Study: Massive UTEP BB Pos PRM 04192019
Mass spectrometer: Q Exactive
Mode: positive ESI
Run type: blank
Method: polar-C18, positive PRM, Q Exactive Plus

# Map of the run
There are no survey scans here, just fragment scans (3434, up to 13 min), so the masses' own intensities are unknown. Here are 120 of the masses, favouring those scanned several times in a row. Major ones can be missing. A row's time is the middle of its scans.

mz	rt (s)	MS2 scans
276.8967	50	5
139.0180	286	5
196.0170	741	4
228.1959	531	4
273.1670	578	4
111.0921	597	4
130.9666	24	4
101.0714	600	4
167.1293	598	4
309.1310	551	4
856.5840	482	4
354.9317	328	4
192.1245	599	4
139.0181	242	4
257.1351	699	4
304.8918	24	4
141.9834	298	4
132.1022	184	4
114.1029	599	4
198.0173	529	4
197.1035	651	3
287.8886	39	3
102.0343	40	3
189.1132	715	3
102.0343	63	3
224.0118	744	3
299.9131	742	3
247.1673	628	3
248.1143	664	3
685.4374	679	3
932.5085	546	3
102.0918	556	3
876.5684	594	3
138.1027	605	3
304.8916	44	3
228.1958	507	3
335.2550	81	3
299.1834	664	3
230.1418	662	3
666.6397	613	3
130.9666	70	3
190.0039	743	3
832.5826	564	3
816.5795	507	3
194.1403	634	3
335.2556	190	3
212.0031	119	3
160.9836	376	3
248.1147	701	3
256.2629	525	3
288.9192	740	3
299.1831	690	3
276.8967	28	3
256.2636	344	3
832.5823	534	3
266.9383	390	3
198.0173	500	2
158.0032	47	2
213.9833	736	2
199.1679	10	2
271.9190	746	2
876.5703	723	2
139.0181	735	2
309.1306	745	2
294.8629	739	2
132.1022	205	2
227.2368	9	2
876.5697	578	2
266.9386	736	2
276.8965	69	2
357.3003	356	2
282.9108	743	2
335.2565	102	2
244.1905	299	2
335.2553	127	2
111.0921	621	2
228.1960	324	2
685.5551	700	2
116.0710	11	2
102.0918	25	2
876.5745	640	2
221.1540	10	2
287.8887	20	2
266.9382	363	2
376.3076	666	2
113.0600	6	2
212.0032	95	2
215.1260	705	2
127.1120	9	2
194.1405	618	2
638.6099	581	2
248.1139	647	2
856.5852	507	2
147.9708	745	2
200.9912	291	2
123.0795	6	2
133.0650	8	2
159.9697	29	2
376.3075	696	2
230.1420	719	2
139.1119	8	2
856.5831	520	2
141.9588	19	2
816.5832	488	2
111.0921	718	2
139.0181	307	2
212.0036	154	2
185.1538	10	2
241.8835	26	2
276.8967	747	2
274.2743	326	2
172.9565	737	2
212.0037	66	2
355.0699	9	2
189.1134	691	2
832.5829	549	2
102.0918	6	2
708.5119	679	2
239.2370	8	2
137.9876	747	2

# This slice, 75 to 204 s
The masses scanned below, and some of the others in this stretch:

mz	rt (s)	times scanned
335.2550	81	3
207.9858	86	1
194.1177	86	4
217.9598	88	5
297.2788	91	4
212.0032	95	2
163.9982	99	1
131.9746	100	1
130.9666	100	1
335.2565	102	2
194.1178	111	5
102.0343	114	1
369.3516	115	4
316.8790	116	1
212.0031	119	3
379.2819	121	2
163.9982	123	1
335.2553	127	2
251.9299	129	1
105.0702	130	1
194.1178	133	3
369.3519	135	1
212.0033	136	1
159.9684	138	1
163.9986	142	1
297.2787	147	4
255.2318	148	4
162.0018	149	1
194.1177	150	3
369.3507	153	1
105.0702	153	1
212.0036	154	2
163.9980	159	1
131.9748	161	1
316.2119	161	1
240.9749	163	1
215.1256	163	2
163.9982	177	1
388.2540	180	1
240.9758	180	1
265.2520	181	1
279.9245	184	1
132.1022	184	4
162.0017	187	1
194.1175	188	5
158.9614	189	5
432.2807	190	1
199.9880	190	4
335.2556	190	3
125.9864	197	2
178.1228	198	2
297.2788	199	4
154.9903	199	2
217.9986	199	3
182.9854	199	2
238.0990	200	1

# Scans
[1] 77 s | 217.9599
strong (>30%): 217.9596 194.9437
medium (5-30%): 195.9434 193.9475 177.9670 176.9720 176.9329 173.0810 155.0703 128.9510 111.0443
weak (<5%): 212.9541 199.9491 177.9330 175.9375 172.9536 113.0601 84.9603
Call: Reads as inorganic or metal-containing ion. (p = 0.80)

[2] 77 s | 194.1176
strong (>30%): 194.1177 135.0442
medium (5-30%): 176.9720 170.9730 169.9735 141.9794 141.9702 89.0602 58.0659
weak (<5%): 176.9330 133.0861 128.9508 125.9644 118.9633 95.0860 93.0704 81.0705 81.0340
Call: Likely formula C11H15NO2 ([M+H]+, ion C11H16NO2+). (p = 0.84).
Peak assignments:
  58.0659: C3H8N+
  81.0340: C5H5O+
  81.0705: C6H9+
  93.0704: C7H9+
  95.0860: C7H11+ loss of C4H5NO2
  135.0442: C8H7O2+ loss of C3H9N
  194.1177: C11H16NO2+ precursor

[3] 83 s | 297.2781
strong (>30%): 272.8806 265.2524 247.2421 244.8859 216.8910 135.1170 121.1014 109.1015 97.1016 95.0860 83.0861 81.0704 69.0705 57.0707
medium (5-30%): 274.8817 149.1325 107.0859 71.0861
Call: Composition C19H37O2+; not identified further. (p = 0.93).
Peak assignments:
  57.0707: C4H9+
  69.0705: C5H9+
  71.0861: C5H11+
  81.0704: C6H9+
  83.0861: C6H11+
  95.0860: C7H11+
  97.1016: C7H13+
  107.0859: C8H11+
  109.1015: C8H13+
  121.1014: C9H13+
  135.1170: C10H15+
  149.1325: C11H17+
  247.2421: C18H31+
  265.2524: C18H33O+ loss of CH4O

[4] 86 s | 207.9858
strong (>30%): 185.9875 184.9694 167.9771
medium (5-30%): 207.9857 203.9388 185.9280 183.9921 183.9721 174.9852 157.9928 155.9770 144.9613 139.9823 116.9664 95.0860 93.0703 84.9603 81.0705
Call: Unassigned.

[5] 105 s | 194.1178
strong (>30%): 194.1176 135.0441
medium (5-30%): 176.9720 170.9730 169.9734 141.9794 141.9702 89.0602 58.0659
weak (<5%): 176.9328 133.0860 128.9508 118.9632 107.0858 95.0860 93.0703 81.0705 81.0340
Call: Likely formula C11H15NO2 ([M+H]+, ion C11H16NO2+). (p = 0.93).
Peak assignments:
  58.0659: C3H8N+
  81.0340: C5H5O+
  81.0705: C6H9+
  93.0703: C7H9+
  95.0860: C7H11+ loss of C4H5NO2
  107.0858: C8H11+ loss of C3H5NO2
  135.0441: C8H7O2+ loss of C3H9N
  194.1176: C11H16NO2+ precursor

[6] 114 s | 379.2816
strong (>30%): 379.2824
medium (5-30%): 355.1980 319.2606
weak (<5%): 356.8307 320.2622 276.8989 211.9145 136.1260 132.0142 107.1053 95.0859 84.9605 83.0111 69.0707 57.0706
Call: Likely formula C21H40O4 ([M+Na]+, ion C21H40NaO4+). (p = 0.94).
Peak assignments:
  57.0706: C4H9+
  69.0707: C5H9+
  83.0111: C2H4NaO2+
  95.0859: C7H11+
  319.2606: C19H36NaO2+ loss of C2H4O2
  379.2824: C21H40NaO4+ precursor
Possible structures for C21H40O4 [M+Na]+ (probability):
  methyl 9-acetyloxyoctadecanoate, CCCCCCCCCC(CCCCCCCC(=O)OC)OC(C)=O, p=13%
  methyl 6-acetyloxyoctadecanoate, CCCCCCCCCCCCC(CCCCC(=O)OC)OC(C)=O, p=13%
  methyl 3-acetyloxyoctadecanoate, CCCCCCCCCCCCCCCC(CC(=O)OC)OC(C)=O, p=8%
  methyl 10-acetyloxyoctadecanoate, CCCCCCCCC(CCCCCCCCC(=O)OC)OC(C)=O, p=8%
  methyl 17-acetyloxyoctadecanoate, COC(=O)CCCCCCCCCCCCCCCC(C)OC(C)=O, p=5%
  other, p=53%

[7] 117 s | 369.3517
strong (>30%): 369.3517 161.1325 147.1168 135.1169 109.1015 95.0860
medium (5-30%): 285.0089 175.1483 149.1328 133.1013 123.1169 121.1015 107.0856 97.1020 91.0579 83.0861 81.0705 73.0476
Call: Composition C27H45+; not identified further. (p = 1.00). Class: Steroids and steroid derivatives.
Peak assignments:
  81.0705: C6H9+
  83.0861: C6H11+
  95.0860: C7H11+
  97.1020: C7H13+
  107.0856: C8H11+
  109.1015: C8H13+
  121.1015: C9H13+
  123.1169: C9H15+
  133.1013: C10H13+
  135.1169: C10H15+
  147.1168: C11H15+
  149.1328: C11H17+
  161.1325: C12H17+
  175.1483: C13H19+
  369.3517: C27H45+ precursor

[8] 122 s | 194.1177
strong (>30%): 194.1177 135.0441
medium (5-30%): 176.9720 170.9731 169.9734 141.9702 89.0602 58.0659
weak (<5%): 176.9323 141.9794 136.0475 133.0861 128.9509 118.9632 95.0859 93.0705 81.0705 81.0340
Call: Likely formula C11H15NO2 ([M+H]+, ion C11H16NO2+). (p = 0.96).
Peak assignments:
  58.0659: C3H8N+
  81.0340: C5H5O+
  81.0705: C6H9+
  93.0705: C7H9+
  95.0859: C7H11+ loss of C4H5NO2
  135.0441: C8H7O2+ loss of C3H9N
  194.1177: C11H16NO2+ precursor
Possible structures for C11H15NO2 [M+H]+ (probability):
  CNC(C)Cc1cccc(C(=O)O)c1 (in silico), p=11%
  1,3-Benzodioxolylbutanamine, CCC(N)Cc1ccc2c(c1)OCO2, p=8%
  other, p=81%

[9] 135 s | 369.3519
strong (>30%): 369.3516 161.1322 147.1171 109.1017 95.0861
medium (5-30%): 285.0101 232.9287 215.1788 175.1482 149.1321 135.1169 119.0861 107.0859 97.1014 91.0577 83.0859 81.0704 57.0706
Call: Composition C27H45+; not identified further. (p = 1.00).
Peak assignments:
  57.0706: C4H9+
  81.0704: C6H9+
  83.0859: C6H11+
  95.0861: C7H11+
  97.1014: C7H13+
  107.0859: C8H11+
  109.1017: C8H13+
  119.0861: C9H11+
  135.1169: C10H15+
  147.1171: C11H15+
  149.1321: C11H17+
  161.1322: C12H17+
  175.1482: C13H19+
  215.1788: C16H23+
  369.3516: C27H45+ precursor

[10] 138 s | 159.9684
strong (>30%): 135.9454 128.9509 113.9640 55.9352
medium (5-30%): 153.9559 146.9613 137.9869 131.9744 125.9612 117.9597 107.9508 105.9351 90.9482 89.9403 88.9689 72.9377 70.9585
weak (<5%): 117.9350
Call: Reads as inorganic or metal-containing ion. (p = 0.80)

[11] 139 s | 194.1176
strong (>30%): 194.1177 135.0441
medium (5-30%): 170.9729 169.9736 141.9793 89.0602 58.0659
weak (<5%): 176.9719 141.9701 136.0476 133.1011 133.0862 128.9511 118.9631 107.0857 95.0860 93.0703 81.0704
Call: Likely formula C11H15NO2 ([M+H]+, ion C11H16NO2+). (p = 0.93).
Peak assignments:
  58.0659: C3H8N+
  81.0704: C6H9+
  93.0703: C7H9+
  95.0860: C7H11+ loss of C4H5NO2
  107.0857: C8H11+ loss of C3H5NO2
  133.1011: C10H13+ loss of CH3NO2
  135.0441: C8H7O2+ loss of C3H9N
  194.1177: C11H16NO2+ precursor
Possible structures for C11H15NO2 [M+H]+ (probability):
  1,3-Benzodioxolylbutanamine, CCC(N)Cc1ccc2c(c1)OCO2, p=7%
  CC(N)CCc1ccc2cc1OCO2, p=7%
  CNC(C)Cc1cccc(C(=O)O)c1 (in silico), p=4%
  other, p=82%

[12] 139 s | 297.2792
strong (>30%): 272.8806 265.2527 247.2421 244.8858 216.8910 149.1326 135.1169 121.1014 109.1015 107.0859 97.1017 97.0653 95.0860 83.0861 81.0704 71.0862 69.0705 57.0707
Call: Composition C19H37O2+; not identified further. (p = 0.93).
Peak assignments:
  57.0707: C4H9+
  69.0705: C5H9+
  71.0862: C5H11+
  81.0704: C6H9+
  83.0861: C6H11+
  95.0860: C7H11+
  97.0653: C6H9O+
  97.1017: C7H13+
  107.0859: C8H11+
  109.1015: C8H13+
  121.1014: C9H13+
  135.1169: C10H15+
  149.1326: C11H17+
  247.2421: C18H31+
  265.2527: C18H33O+ loss of CH4O

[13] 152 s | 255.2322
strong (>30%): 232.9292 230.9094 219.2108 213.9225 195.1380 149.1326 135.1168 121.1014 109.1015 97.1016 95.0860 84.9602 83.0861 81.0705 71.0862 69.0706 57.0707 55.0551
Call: Composition C16H31O2+; not identified further. (p = 1.00).
Peak assignments:
  55.0551: C4H7+
  57.0707: C4H9+
  69.0706: C5H9+
  71.0862: C5H11+
  81.0705: C6H9+
  83.0861: C6H11+
  95.0860: C7H11+
  97.1016: C7H13+
  109.1015: C8H13+
  121.1014: C9H13+
  135.1168: C10H15+
  219.2108: C16H27+ loss of 2 H2O

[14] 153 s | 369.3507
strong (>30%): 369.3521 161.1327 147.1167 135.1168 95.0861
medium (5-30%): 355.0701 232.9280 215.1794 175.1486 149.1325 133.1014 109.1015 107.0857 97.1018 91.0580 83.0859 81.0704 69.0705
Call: Composition C27H45+; not identified further. (p = 1.00).
Peak assignments:
  69.0705: C5H9+
  81.0704: C6H9+
  83.0859: C6H11+
  95.0861: C7H11+
  97.1018: C7H13+
  107.0857: C8H11+
  109.1015: C8H13+
  133.1014: C10H13+
  135.1168: C10H15+
  147.1167: C11H15+
  149.1325: C11H17+
  161.1327: C12H17+
  175.1486: C13H19+
  215.1794: C16H23+
  369.3521: C27H45+ precursor

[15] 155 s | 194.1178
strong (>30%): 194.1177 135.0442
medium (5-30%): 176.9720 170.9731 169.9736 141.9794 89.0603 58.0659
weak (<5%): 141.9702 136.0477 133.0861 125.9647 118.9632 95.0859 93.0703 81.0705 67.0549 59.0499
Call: Likely formula C11H15NO2 ([M+H]+, ion C11H16NO2+). (p = 0.97).
Peak assignments:
  58.0659: C3H8N+
  59.0499: C3H7O+
  67.0549: C5H7+
  81.0705: C6H9+
  93.0703: C7H9+
  95.0859: C7H11+ loss of C4H5NO2
  135.0442: C8H7O2+ loss of C3H9N
  194.1177: C11H16NO2+ precursor
Possible structures for C11H15NO2 [M+H]+ (probability):
  CNC(C)Cc1cccc(C(=O)O)c1 (in silico), p=9%
  4-[2-(methylamino)propyl]benzoic acid, CNC(C)Cc1ccc(C(=O)O)cc1, p=6%
  other, p=85%

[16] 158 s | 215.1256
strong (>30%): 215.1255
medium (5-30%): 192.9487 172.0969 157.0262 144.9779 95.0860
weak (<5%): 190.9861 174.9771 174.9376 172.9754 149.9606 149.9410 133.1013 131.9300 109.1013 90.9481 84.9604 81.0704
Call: Tentative composition C9H20NaO4+. This spectrum alone may not be enough to confirm it.

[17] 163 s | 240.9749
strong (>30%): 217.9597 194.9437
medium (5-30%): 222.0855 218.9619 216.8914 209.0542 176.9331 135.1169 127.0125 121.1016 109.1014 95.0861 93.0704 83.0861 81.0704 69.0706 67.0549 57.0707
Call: Unknown.

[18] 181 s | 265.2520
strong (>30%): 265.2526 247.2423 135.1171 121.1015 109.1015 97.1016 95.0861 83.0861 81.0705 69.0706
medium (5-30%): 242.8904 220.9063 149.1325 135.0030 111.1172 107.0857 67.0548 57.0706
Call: Composition C18H33O+; not identified further. (p = 1.00).
Peak assignments:
  57.0706: C4H9+
  67.0548: C5H7+
  69.0706: C5H9+
  81.0705: C6H9+
  83.0861: C6H11+
  95.0861: C7H11+
  97.1016: C7H13+
  107.0857: C8H11+
  109.1015: C8H13+
  111.1172: C8H15+
  121.1015: C9H13+
  135.1171: C10H15+
  149.1325: C11H17+
  247.2423: C18H31+ loss of H2O
  265.2526: C18H33O+ precursor

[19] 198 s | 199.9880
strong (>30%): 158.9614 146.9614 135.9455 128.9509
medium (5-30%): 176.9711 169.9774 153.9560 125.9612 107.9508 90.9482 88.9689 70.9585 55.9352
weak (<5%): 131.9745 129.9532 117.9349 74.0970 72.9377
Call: Reads as inorganic or metal-containing ion. (p = 0.80)

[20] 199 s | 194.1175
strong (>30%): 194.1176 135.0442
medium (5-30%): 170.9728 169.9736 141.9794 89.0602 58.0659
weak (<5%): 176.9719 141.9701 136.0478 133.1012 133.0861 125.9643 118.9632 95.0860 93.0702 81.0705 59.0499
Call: Likely formula C11H15NO2 ([M+H]+, ion C11H16NO2+). (p = 0.82).
Peak assignments:
  58.0659: C3H8N+
  59.0499: C3H7O+
  81.0705: C6H9+
  93.0702: C7H9+
  95.0860: C7H11+ loss of C4H5NO2
  133.1012: C10H13+ loss of CH3NO2
  135.0442: C8H7O2+ loss of C3H9N
  194.1176: C11H16NO2+ precursor

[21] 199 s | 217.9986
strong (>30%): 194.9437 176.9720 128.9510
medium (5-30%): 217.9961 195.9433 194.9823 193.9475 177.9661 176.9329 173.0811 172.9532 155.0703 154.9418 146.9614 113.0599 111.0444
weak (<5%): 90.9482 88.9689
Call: Reads as inorganic or metal-containing ion. (p = 0.80)

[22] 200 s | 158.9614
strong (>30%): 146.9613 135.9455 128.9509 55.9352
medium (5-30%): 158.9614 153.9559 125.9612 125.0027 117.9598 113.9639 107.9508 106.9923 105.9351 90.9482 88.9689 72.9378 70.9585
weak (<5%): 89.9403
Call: Reads as salt cluster ion. (p = 0.80)

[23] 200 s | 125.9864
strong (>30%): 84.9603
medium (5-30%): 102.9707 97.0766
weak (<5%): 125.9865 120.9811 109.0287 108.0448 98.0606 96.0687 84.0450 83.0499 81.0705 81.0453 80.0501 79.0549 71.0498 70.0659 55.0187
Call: Reads as calcium adduct ion (CaC3H4NO2+). (p = 0.65)

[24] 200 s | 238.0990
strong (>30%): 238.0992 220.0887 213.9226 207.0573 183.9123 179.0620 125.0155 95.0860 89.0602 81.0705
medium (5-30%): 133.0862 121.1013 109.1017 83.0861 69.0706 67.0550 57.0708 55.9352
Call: Composition C13H17ClNO+; not identified further. (p = 1.00).
Peak assignments:
  57.0708: C4H9+
  67.0550: C5H7+
  69.0706: C5H9+
  81.0705: C6H9+
  83.0861: C6H11+
  95.0860: C7H11+
  109.1017: C8H13+
  121.1013: C9H13+
  125.0155: C7H6Cl+
  179.0620: C11H12Cl+ loss of C2H5NO
  207.0573: C12H12ClO+ loss of CH5N
  220.0887: C13H15ClN+ loss of H2O
  238.0992: C13H17ClNO+ precursor

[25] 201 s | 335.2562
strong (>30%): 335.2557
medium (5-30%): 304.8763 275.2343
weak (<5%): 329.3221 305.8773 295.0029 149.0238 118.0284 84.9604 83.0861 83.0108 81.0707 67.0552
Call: Mass differences fit C2H4O2 to 275.2343. Fragments with one fitting formula: 83.0861 C6H11+, 81.0707 C6H9+, 67.0552 C5H7+.

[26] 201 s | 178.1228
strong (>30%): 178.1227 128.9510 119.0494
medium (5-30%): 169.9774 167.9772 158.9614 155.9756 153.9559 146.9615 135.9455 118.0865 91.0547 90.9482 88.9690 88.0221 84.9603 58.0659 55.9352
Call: Composition C11H16NO+; not identified further. A better scan would help confirm this.

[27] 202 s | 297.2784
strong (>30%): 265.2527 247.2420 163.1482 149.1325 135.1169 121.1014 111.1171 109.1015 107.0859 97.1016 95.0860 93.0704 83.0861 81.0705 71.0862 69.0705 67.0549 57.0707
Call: A weak lead: FA 18:1 methyl ester, C19H36O2, [M+H]+. (p = 0.64).
Peak assignments:
  57.0707: C4H9+
  67.0549: C5H7+
  69.0705: C5H9+
  71.0862: C5H11+
  81.0705: C6H9+
  83.0861: C6H11+
  93.0704: C7H9+
  95.0860: C7H11+
  97.1016: C7H13+
  107.0859: C8H11+
  109.1015: C8H13+
  111.1171: C8H15+
  121.1014: C9H13+
  135.1169: C10H15+
  149.1325: C11H17+
  163.1482: C12H19+
  247.2420: C18H31+
  265.2527: C18H33O+ loss of CH4O

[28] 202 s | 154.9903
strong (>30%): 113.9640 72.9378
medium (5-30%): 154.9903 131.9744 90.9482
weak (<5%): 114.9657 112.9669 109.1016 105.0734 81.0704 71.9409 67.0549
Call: Reads as inorganic or metal-containing ion. (p = 0.80)

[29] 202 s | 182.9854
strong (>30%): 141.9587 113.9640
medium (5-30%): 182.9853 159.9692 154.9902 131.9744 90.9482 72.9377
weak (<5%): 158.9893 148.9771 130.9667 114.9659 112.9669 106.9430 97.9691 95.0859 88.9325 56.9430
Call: Reads as inorganic or metal-containing ion. (p = 0.80)

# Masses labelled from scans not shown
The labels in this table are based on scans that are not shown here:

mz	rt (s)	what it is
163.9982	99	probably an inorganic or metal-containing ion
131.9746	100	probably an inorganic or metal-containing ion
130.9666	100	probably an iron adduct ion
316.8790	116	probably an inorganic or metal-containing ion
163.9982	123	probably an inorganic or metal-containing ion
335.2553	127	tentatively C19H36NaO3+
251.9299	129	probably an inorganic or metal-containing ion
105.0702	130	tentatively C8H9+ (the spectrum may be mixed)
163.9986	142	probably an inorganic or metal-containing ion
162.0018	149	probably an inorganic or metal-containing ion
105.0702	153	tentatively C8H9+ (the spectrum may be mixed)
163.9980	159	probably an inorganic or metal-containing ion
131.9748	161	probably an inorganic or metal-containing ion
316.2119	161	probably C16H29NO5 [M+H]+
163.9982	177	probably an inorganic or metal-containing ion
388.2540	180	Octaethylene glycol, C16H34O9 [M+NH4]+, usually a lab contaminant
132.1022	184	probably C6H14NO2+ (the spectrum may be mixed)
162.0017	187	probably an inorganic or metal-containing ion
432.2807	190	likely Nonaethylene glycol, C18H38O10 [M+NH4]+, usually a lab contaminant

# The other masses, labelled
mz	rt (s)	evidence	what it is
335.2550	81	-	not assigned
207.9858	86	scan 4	not assigned
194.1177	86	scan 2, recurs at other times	probably C11H15NO2 [M+H]+ (perhaps background, or a peak's tail)
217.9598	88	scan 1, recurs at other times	probably an inorganic or metal-containing ion (perhaps background, or a peak's tail)
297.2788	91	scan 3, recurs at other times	C19H37O2+ (perhaps background, or a peak's tail)
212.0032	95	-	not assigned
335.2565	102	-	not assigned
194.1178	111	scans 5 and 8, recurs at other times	probably C11H15NO2 [M+H]+ (perhaps background, or a peak's tail)
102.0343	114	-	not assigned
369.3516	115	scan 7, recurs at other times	C27H45+ (perhaps background, or a peak's tail)
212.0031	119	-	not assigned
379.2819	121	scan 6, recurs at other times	probably C21H40O4 [M+Na]+ (perhaps background, or a peak's tail)
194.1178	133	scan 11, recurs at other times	probably C11H15NO2 [M+H]+ (perhaps background, or a peak's tail)
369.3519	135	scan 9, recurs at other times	C27H45+ (perhaps background, or a peak's tail)
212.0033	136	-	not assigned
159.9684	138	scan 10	probably an inorganic or metal-containing ion
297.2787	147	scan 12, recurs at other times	C19H37O2+ (perhaps background, or a peak's tail)
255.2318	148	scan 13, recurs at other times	C16H31O2+ (perhaps background, or a peak's tail)
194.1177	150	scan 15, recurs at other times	probably C11H15NO2 [M+H]+ (perhaps background, or a peak's tail)
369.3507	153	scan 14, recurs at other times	C27H45+ (perhaps background, or a peak's tail)
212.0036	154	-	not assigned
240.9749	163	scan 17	not assigned
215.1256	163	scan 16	tentatively C9H20NaO4+
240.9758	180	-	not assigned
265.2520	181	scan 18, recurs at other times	C18H33O+ (perhaps background, or a peak's tail)
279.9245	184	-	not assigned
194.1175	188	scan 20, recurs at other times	probably C11H15NO2 [M+H]+ (perhaps background, or a peak's tail)
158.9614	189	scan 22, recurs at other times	probably a salt cluster ion (perhaps background, or a peak's tail)
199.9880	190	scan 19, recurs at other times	probably an inorganic or metal-containing ion (perhaps background, or a peak's tail)
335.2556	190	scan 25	not assigned
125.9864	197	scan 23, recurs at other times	probably a calcium adduct ion (perhaps background, or a peak's tail)
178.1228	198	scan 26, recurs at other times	probably C11H16NO+ (perhaps background, or a peak's tail)
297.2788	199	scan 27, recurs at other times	tentatively FA 18:1 methyl ester, C19H36O2 [M+H]+ (perhaps background, or a peak's tail)
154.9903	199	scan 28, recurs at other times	probably an inorganic or metal-containing ion (perhaps background, or a peak's tail)
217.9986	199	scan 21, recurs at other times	probably an inorganic or metal-containing ion (perhaps background, or a peak's tail)
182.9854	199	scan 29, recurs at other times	probably an inorganic or metal-containing ion (perhaps background, or a peak's tail)
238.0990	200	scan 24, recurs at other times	C13H17ClNO+ (perhaps background, or a peak's tail)